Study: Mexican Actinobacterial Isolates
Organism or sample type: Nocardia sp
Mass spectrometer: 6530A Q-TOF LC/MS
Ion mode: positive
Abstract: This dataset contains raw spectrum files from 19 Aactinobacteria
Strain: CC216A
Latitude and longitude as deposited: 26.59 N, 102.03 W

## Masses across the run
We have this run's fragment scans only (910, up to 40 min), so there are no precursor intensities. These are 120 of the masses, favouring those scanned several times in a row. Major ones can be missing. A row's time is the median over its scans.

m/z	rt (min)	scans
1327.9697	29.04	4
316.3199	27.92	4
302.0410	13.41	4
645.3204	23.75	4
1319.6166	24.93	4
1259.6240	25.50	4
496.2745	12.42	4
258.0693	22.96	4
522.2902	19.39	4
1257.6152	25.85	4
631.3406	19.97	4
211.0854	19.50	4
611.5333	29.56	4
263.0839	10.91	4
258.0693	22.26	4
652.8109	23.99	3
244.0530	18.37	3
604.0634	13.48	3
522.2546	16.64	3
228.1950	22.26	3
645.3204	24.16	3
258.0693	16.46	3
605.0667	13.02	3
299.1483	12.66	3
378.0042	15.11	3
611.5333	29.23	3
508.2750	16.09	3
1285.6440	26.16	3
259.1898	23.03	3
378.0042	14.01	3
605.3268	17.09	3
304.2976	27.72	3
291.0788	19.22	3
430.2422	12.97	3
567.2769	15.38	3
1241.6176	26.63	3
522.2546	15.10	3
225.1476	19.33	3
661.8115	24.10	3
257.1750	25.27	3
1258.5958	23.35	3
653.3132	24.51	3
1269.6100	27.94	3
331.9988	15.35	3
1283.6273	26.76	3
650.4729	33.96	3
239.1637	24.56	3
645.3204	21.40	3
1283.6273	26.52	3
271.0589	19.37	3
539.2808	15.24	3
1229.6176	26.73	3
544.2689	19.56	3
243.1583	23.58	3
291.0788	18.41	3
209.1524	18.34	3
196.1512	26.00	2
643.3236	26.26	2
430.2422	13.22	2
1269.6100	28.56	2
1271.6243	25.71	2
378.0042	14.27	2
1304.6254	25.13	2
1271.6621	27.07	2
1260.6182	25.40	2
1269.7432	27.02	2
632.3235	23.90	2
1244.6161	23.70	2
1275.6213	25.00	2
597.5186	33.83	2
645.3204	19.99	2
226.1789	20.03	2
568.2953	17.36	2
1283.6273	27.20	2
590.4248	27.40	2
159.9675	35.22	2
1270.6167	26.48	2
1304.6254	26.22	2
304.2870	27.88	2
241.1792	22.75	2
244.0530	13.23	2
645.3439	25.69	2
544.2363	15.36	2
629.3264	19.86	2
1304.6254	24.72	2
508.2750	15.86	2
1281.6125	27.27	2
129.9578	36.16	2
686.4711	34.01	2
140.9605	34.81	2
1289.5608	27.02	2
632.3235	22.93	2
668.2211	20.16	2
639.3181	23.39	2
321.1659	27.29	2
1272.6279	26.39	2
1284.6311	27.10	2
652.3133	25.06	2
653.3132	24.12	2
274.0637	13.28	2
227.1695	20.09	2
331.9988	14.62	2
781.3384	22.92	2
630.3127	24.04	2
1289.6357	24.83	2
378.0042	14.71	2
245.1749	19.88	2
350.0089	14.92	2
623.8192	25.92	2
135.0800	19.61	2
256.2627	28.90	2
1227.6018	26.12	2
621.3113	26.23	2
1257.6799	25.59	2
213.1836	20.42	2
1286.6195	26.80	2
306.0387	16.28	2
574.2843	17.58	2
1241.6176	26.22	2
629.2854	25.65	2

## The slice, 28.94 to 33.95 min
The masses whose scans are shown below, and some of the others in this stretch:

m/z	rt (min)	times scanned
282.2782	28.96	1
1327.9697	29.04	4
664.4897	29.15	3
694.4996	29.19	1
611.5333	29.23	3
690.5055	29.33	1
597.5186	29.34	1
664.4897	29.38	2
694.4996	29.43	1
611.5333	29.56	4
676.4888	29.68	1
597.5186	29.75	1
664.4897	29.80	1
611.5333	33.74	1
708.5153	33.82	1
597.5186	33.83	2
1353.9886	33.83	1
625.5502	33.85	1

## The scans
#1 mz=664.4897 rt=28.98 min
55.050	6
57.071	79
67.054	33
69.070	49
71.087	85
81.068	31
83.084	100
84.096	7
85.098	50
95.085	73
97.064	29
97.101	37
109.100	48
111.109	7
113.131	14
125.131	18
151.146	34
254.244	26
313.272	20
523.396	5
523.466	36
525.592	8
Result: phosphatidylethanolamine; PE 30:0; C35H70NO8P; [M+H]+.

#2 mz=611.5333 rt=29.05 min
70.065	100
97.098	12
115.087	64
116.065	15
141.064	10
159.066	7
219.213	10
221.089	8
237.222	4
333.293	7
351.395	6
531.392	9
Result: Ion C36H71N2O5+, likely [M+H]+ of C36H70N2O5; structure open. This scan alone may not settle the call.
Chance of each structure for C36H70N2O5 [M+H]+:
- CCCCCCCCCCCCCCCC(=O)OC(CCCCCCC)CCCCCCC(=O)NC(CCCN)C(=O)O, p=0.08
- CCCCCCCCCCCCCCCC(=O)OC(CCCCCCCCCCCC)CC(=O)NC(CCCN)C(=O)O (in silico), p=0.05
- none of these, p=0.87

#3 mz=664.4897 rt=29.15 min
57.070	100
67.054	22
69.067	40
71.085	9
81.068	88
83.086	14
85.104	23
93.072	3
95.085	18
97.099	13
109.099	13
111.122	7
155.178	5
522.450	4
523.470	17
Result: Composition C35H71NO8P+; not identified further.

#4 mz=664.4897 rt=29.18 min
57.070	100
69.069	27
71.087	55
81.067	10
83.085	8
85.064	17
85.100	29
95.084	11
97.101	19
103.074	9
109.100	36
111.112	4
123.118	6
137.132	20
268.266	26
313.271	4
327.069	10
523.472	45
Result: Level 3: PE 30:0 | C35H70NO8P | [M+H]+.

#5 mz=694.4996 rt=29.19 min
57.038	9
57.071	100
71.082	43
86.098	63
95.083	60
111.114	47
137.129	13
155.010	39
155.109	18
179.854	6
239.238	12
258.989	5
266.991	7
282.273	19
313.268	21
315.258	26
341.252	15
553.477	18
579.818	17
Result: Mass differences fit C2H8NO4P to 553.477. Small ions: 86.098 C5H12N+, 57.071 C4H9+. Formula: undetermined. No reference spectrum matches.

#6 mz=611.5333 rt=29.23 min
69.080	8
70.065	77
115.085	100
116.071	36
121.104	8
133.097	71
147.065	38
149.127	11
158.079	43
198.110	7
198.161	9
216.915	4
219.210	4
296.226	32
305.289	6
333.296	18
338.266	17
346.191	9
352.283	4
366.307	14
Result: Ion C36H71N2O5+, likely [M+H]+ of C36H70N2O5; structure open. Class: Carboxylic acids and derivatives. This scan alone may not settle the call.
Chance of each structure for C36H70N2O5 [M+H]+:
- CCCCCCCCCCCCCCCC(=O)OC(CCCCCCC)CCCCCCC(=O)NC(CCCN)C(=O)O, p=0.08
- CCCCCCCCCCCCCCCC(=O)OC(CCCCCCCCCCCC)CC(=O)NC(CCCN)C(=O)O (in silico), p=0.05
- none of these, p=0.87

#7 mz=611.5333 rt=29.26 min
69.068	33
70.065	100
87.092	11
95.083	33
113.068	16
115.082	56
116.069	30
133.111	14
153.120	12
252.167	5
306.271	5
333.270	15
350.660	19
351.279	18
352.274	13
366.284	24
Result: Tentative composition C36H71N2O5+.
Chance of each structure for C36H70N2O5 [M+H]+:
- 5-amino-2-(9-decanoyloxyhenicosanoylamino)pentanoic acid, CCCCCCCCCCCCC(CCCCCCCC(=O)NC(CCCN)C(=O)O)OC(=O)CCCCCCCCC, p=0.35
- 5-amino-2-(9-undecanoyloxyicosanoylamino)pentanoic acid, CCCCCCCCCCCC(CCCCCCCC(=O)NC(CCCN)C(=O)O)OC(=O)CCCCCCCCCC, p=0.04
- 5-amino-2-(7-henicosanoyloxydecanoylamino)pentanoic acid, CCCCCCCCCCCCCCCCCCCCC(=O)OC(CCC)CCCCCC(=O)NC(CCCN)C(=O)O, p=0.03
- none of these, p=0.58

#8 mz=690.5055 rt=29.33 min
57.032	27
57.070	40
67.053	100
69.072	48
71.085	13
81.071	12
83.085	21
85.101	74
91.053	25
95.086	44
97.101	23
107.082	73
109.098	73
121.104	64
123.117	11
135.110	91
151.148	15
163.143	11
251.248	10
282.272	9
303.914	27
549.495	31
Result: Composition C37H73NO8P+; not identified further.

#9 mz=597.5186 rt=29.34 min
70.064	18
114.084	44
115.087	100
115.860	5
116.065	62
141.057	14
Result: Tentative composition C35H69N2O5+. This scan alone may not settle the call.

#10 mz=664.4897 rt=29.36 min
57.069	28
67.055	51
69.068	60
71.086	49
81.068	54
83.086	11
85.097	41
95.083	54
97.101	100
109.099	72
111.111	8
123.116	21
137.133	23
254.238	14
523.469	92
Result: Level 3: PE 30:0 | C35H70NO8P | [M+H]+.

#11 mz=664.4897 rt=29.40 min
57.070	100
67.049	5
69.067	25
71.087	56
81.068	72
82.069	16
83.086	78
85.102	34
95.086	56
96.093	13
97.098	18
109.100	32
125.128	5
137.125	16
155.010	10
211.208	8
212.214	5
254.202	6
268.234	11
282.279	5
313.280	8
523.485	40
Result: Probably PE 30:0, C35H70NO8P, as [M+H]+.

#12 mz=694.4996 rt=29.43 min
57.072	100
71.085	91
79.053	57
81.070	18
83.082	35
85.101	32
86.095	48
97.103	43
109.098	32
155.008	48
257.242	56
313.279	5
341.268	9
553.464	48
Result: Small ions: 97.103 C7H13+, 86.095 C5H12N+, 85.101 C6H13+, 71.085 C5H11+. Formula: undetermined. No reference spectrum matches.

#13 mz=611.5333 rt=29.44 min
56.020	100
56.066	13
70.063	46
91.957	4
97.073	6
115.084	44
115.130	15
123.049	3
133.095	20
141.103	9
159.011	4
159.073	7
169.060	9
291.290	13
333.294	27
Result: Composition C36H71N2O5+; not identified further. This scan alone may not settle the call. Some main peaks are unassigned, so the spectrum may be mixed.

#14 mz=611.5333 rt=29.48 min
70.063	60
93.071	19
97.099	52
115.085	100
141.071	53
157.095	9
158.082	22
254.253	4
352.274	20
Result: Ion C36H71N2O5+, likely [M+H]+ of C36H70N2O5; structure open. This scan alone may not settle the call.
Chance of each structure for C36H70N2O5 [M+H]+:
- CCCCCCCCCCCCCCCC(=O)OC(CCCCCCC)CCCCCCC(=O)NC(CCCN)C(=O)O, p=0.08
- CCCCCCCCCCCCCCCC(=O)OC(CCCCCCCCCCCC)CC(=O)NC(CCCN)C(=O)O (in silico), p=0.05
- none of these, p=0.87

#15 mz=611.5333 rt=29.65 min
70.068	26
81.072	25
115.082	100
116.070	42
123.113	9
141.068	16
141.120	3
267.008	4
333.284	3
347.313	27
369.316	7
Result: Composition C36H71N2O5+; not identified further. This scan alone may not settle the call. Some main peaks are unassigned, so the spectrum may be mixed.

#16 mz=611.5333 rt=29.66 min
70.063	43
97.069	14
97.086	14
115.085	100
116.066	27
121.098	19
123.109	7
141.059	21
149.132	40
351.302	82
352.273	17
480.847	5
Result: Ion C36H71N2O5+, likely [M+H]+ of C36H70N2O5; structure open. This scan alone may not settle the call.
Chance of each structure for C36H70N2O5 [M+H]+:
- CCCCCCCCCCCCCCCC(=O)OC(CCCCCCC)CCCCCCC(=O)NC(CCCN)C(=O)O, p=0.08
- CCCCCCCCCCCCCCCC(=O)OC(CCCCCCCCCCCC)CC(=O)NC(CCCN)C(=O)O (in silico), p=0.05
- none of these, p=0.87

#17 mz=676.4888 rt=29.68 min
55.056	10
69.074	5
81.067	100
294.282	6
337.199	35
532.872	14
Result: Tentative composition C36H71NO8P+. This scan alone may not settle the call. Some main peaks are unassigned, so the spectrum may be mixed.

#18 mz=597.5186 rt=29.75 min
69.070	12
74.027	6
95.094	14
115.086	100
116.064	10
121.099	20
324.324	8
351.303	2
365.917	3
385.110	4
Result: Ion C35H69N2O5+, likely [M+H]+ of C35H68N2O5; structure open. This scan alone may not settle the call.
Chance of each structure for C35H68N2O5 [M+H]+:
- 5-amino-2-(9-decanoyloxyicosanoylamino)pentanoic acid, CCCCCCCCCCCC(CCCCCCCC(=O)NC(CCCN)C(=O)O)OC(=O)CCCCCCCCC, p=0.17
- 5-amino-2-(7-icosanoyloxydecanoylamino)pentanoic acid, CCCCCCCCCCCCCCCCCCCC(=O)OC(CCC)CCCCCC(=O)NC(CCCN)C(=O)O, p=0.09
- 5-amino-2-(9-undecanoyloxynonadecanoylamino)pentanoic acid, CCCCCCCCCCC(=O)OC(CCCCCCCCCC)CCCCCCCC(=O)NC(CCCN)C(=O)O, p=0.06
- 5-amino-2-(7-nonadecanoyloxyundecanoylamino)pentanoic acid, CCCCCCCCCCCCCCCCCCC(=O)OC(CCCC)CCCCCC(=O)NC(CCCN)C(=O)O, p=0.04
- 5-amino-2-(9-dodecanoyloxyoctadecanoylamino)pentanoic acid, CCCCCCCCCCCC(=O)OC(CCCCCCCCC)CCCCCCCC(=O)NC(CCCN)C(=O)O, p=0.03
- none of these, p=0.61

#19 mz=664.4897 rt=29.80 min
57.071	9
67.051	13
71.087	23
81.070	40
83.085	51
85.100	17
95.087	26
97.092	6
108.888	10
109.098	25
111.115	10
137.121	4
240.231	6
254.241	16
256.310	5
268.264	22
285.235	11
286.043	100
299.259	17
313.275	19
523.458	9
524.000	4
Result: Composition C35H71NO8P+; not identified further.

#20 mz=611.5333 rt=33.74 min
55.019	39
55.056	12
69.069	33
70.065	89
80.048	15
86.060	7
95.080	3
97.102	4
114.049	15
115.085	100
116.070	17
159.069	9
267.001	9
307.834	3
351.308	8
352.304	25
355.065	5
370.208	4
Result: Ion C36H71N2O5+, likely [M+H]+ of C36H70N2O5; structure open. This scan alone may not settle the call.
Chance of each structure for C36H70N2O5 [M+H]+:
- CCCCCCCCCCCCCCCC(=O)OC(CCCCCCC)CCCCCCC(=O)NC(CCCN)C(=O)O, p=0.08
- CCCCCCCCCCCCCCCC(=O)OC(CCCCCCCCCCCC)CC(=O)NC(CCCN)C(=O)O (in silico), p=0.05
- none of these, p=0.87

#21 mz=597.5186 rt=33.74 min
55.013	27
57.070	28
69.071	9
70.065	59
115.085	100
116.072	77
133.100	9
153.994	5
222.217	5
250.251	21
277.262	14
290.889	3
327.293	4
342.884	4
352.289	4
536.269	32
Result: [M+H]+ of C35H68N2O5; a weak lead is 5-amino-2-(9-undecanoyloxynonadecanoylamino)pentanoic acid, CCCCCCCCCCC(=O)OC(CCCCCCCCCC)CCCCCCCC(=O)NC(CCCN)C(=O)O or something close to it.

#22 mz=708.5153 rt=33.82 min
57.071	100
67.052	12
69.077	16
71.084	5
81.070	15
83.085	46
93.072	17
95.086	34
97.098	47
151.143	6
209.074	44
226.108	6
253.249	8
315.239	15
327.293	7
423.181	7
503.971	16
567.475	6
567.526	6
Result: Small ions: 95.086 C7H11+, 83.085 C6H11+, 81.070 C6H9+, 71.084 C5H11+, 57.071 C4H9+. Formula: undetermined. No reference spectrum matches.

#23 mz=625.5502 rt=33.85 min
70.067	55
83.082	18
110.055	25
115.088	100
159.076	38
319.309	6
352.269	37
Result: [M+H]+ of C37H72N2O5; a weak lead is CCCCCCCCCCCCCCCC(=O)OC(CCCCCCCCCCCCC)CC(=O)NC(CCCN)C(=O)O or something close to it. Class: Carboxylic acids and derivatives. This scan alone may not settle the call.
Chance of each structure for C37H72N2O5 [M+H]+:
- CCCCCCCCCCCCCCCC(=O)OC(CCCCCCCCCCCCC)CC(=O)NC(CCCN)C(=O)O, p=0.38
- CCCCCCCCCCCCCCCC(=O)OC(CCCCCCCC)CCCCCCC(=O)NC(CCCN)C(=O)O, p=0.04
- none of these, p=0.58

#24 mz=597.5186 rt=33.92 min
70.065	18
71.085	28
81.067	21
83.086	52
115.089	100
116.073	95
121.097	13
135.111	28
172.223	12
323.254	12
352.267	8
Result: Ion C35H69N2O5+, likely [M+H]+ of C35H68N2O5; structure open. Some main peaks are unassigned, so the spectrum may be mixed.

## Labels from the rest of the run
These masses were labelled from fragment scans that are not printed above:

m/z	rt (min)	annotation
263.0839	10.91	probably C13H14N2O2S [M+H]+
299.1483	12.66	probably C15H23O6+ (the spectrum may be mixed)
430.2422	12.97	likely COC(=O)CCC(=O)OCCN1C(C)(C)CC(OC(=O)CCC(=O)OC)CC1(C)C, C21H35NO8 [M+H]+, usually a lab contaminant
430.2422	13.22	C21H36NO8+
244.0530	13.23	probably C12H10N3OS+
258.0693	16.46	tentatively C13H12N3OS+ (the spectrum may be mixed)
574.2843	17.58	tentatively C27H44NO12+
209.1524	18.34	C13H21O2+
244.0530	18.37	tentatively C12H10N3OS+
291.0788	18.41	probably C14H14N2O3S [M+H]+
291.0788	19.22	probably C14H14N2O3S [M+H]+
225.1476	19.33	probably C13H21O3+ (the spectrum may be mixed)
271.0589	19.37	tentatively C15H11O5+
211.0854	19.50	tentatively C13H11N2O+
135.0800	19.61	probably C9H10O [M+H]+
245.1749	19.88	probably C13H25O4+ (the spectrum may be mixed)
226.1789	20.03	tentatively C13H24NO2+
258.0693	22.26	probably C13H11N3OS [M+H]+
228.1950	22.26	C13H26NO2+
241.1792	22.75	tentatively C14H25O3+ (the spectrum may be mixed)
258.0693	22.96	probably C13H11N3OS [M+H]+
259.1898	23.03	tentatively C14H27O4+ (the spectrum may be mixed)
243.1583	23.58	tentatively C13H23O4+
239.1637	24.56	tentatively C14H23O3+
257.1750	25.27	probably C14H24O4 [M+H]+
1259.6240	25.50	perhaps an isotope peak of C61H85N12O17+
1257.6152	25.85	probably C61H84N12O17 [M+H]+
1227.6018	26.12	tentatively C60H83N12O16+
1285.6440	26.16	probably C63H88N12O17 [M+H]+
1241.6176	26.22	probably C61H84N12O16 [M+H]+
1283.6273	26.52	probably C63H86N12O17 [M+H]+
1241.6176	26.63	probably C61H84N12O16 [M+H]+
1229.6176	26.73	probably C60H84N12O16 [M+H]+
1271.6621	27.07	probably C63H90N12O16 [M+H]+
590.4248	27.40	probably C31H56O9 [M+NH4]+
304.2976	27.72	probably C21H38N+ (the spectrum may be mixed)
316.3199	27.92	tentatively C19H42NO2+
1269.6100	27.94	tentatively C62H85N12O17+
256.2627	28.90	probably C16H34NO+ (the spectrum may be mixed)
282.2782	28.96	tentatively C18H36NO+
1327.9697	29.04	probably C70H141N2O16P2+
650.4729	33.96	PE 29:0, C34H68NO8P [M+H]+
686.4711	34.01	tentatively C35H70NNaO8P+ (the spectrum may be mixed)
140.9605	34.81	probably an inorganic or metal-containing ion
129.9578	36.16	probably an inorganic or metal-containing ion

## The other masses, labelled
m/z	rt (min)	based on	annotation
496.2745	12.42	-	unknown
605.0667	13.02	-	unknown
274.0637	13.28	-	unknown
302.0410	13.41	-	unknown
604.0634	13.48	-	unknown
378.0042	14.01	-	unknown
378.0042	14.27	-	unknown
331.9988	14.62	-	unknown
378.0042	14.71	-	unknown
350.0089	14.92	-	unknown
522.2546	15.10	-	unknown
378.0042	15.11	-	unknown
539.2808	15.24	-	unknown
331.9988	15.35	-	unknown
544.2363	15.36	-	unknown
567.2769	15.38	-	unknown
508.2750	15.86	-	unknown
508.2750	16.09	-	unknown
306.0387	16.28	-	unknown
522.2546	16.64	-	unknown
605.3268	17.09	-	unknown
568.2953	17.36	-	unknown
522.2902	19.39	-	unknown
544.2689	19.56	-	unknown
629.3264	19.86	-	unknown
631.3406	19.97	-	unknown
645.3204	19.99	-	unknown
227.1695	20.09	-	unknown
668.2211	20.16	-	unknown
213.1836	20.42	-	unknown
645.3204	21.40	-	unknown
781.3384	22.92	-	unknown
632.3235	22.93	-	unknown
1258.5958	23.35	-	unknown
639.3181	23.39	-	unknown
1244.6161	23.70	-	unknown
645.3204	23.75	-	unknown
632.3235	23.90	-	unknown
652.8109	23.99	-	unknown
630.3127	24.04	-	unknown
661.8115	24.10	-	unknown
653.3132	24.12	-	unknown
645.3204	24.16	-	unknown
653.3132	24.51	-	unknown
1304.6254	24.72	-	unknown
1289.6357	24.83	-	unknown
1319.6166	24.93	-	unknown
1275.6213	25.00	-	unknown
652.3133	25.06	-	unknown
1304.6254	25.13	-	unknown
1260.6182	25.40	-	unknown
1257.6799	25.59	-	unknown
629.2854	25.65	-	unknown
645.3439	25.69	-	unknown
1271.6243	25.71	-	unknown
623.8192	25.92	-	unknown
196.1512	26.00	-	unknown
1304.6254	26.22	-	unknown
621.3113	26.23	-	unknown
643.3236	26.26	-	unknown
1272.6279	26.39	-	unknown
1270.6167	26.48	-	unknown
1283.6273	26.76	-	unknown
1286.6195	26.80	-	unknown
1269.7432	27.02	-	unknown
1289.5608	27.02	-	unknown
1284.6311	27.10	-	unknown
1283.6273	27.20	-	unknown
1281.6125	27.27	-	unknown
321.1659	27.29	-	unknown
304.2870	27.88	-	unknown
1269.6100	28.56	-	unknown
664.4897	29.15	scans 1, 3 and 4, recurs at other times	PE 30:0, C35H70NO8P [M+H]+ (perhaps background, or a peak's tail)
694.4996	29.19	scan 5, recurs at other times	unknown (perhaps background, or a peak's tail)
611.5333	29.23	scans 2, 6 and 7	probably C36H70N2O5 [M+H]+
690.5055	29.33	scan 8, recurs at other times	C37H73NO8P+ (perhaps background, or a peak's tail)
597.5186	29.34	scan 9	tentatively C35H69N2O5+
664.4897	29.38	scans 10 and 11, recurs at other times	PE 30:0, C35H70NO8P [M+H]+ (perhaps background, or a peak's tail)
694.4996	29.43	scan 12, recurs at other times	unknown (perhaps background, or a peak's tail)
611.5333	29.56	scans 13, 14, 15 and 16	probably C36H70N2O5 [M+H]+
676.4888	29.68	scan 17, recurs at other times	tentatively C36H71NO8P+ (the spectrum may be mixed) (perhaps background, or a peak's tail)
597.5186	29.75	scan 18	probably C35H68N2O5 [M+H]+
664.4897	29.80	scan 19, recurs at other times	C35H71NO8P+ (perhaps background, or a peak's tail)
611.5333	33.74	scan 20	probably C36H70N2O5 [M+H]+
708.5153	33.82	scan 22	unknown
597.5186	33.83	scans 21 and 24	tentatively 5-amino-2-(9-undecanoyloxynonadecanoylamino)pentanoic acid or an isomer, C35H68N2O5 [M+H]+
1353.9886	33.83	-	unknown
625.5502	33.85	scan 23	tentatively CCCCCCCCCCCCCCCC(=O)OC(CCCCCCCCCCCCC)CC(=O)NC(CCCN)C(=O)O or an isomer, C37H72N2O5 [M+H]+
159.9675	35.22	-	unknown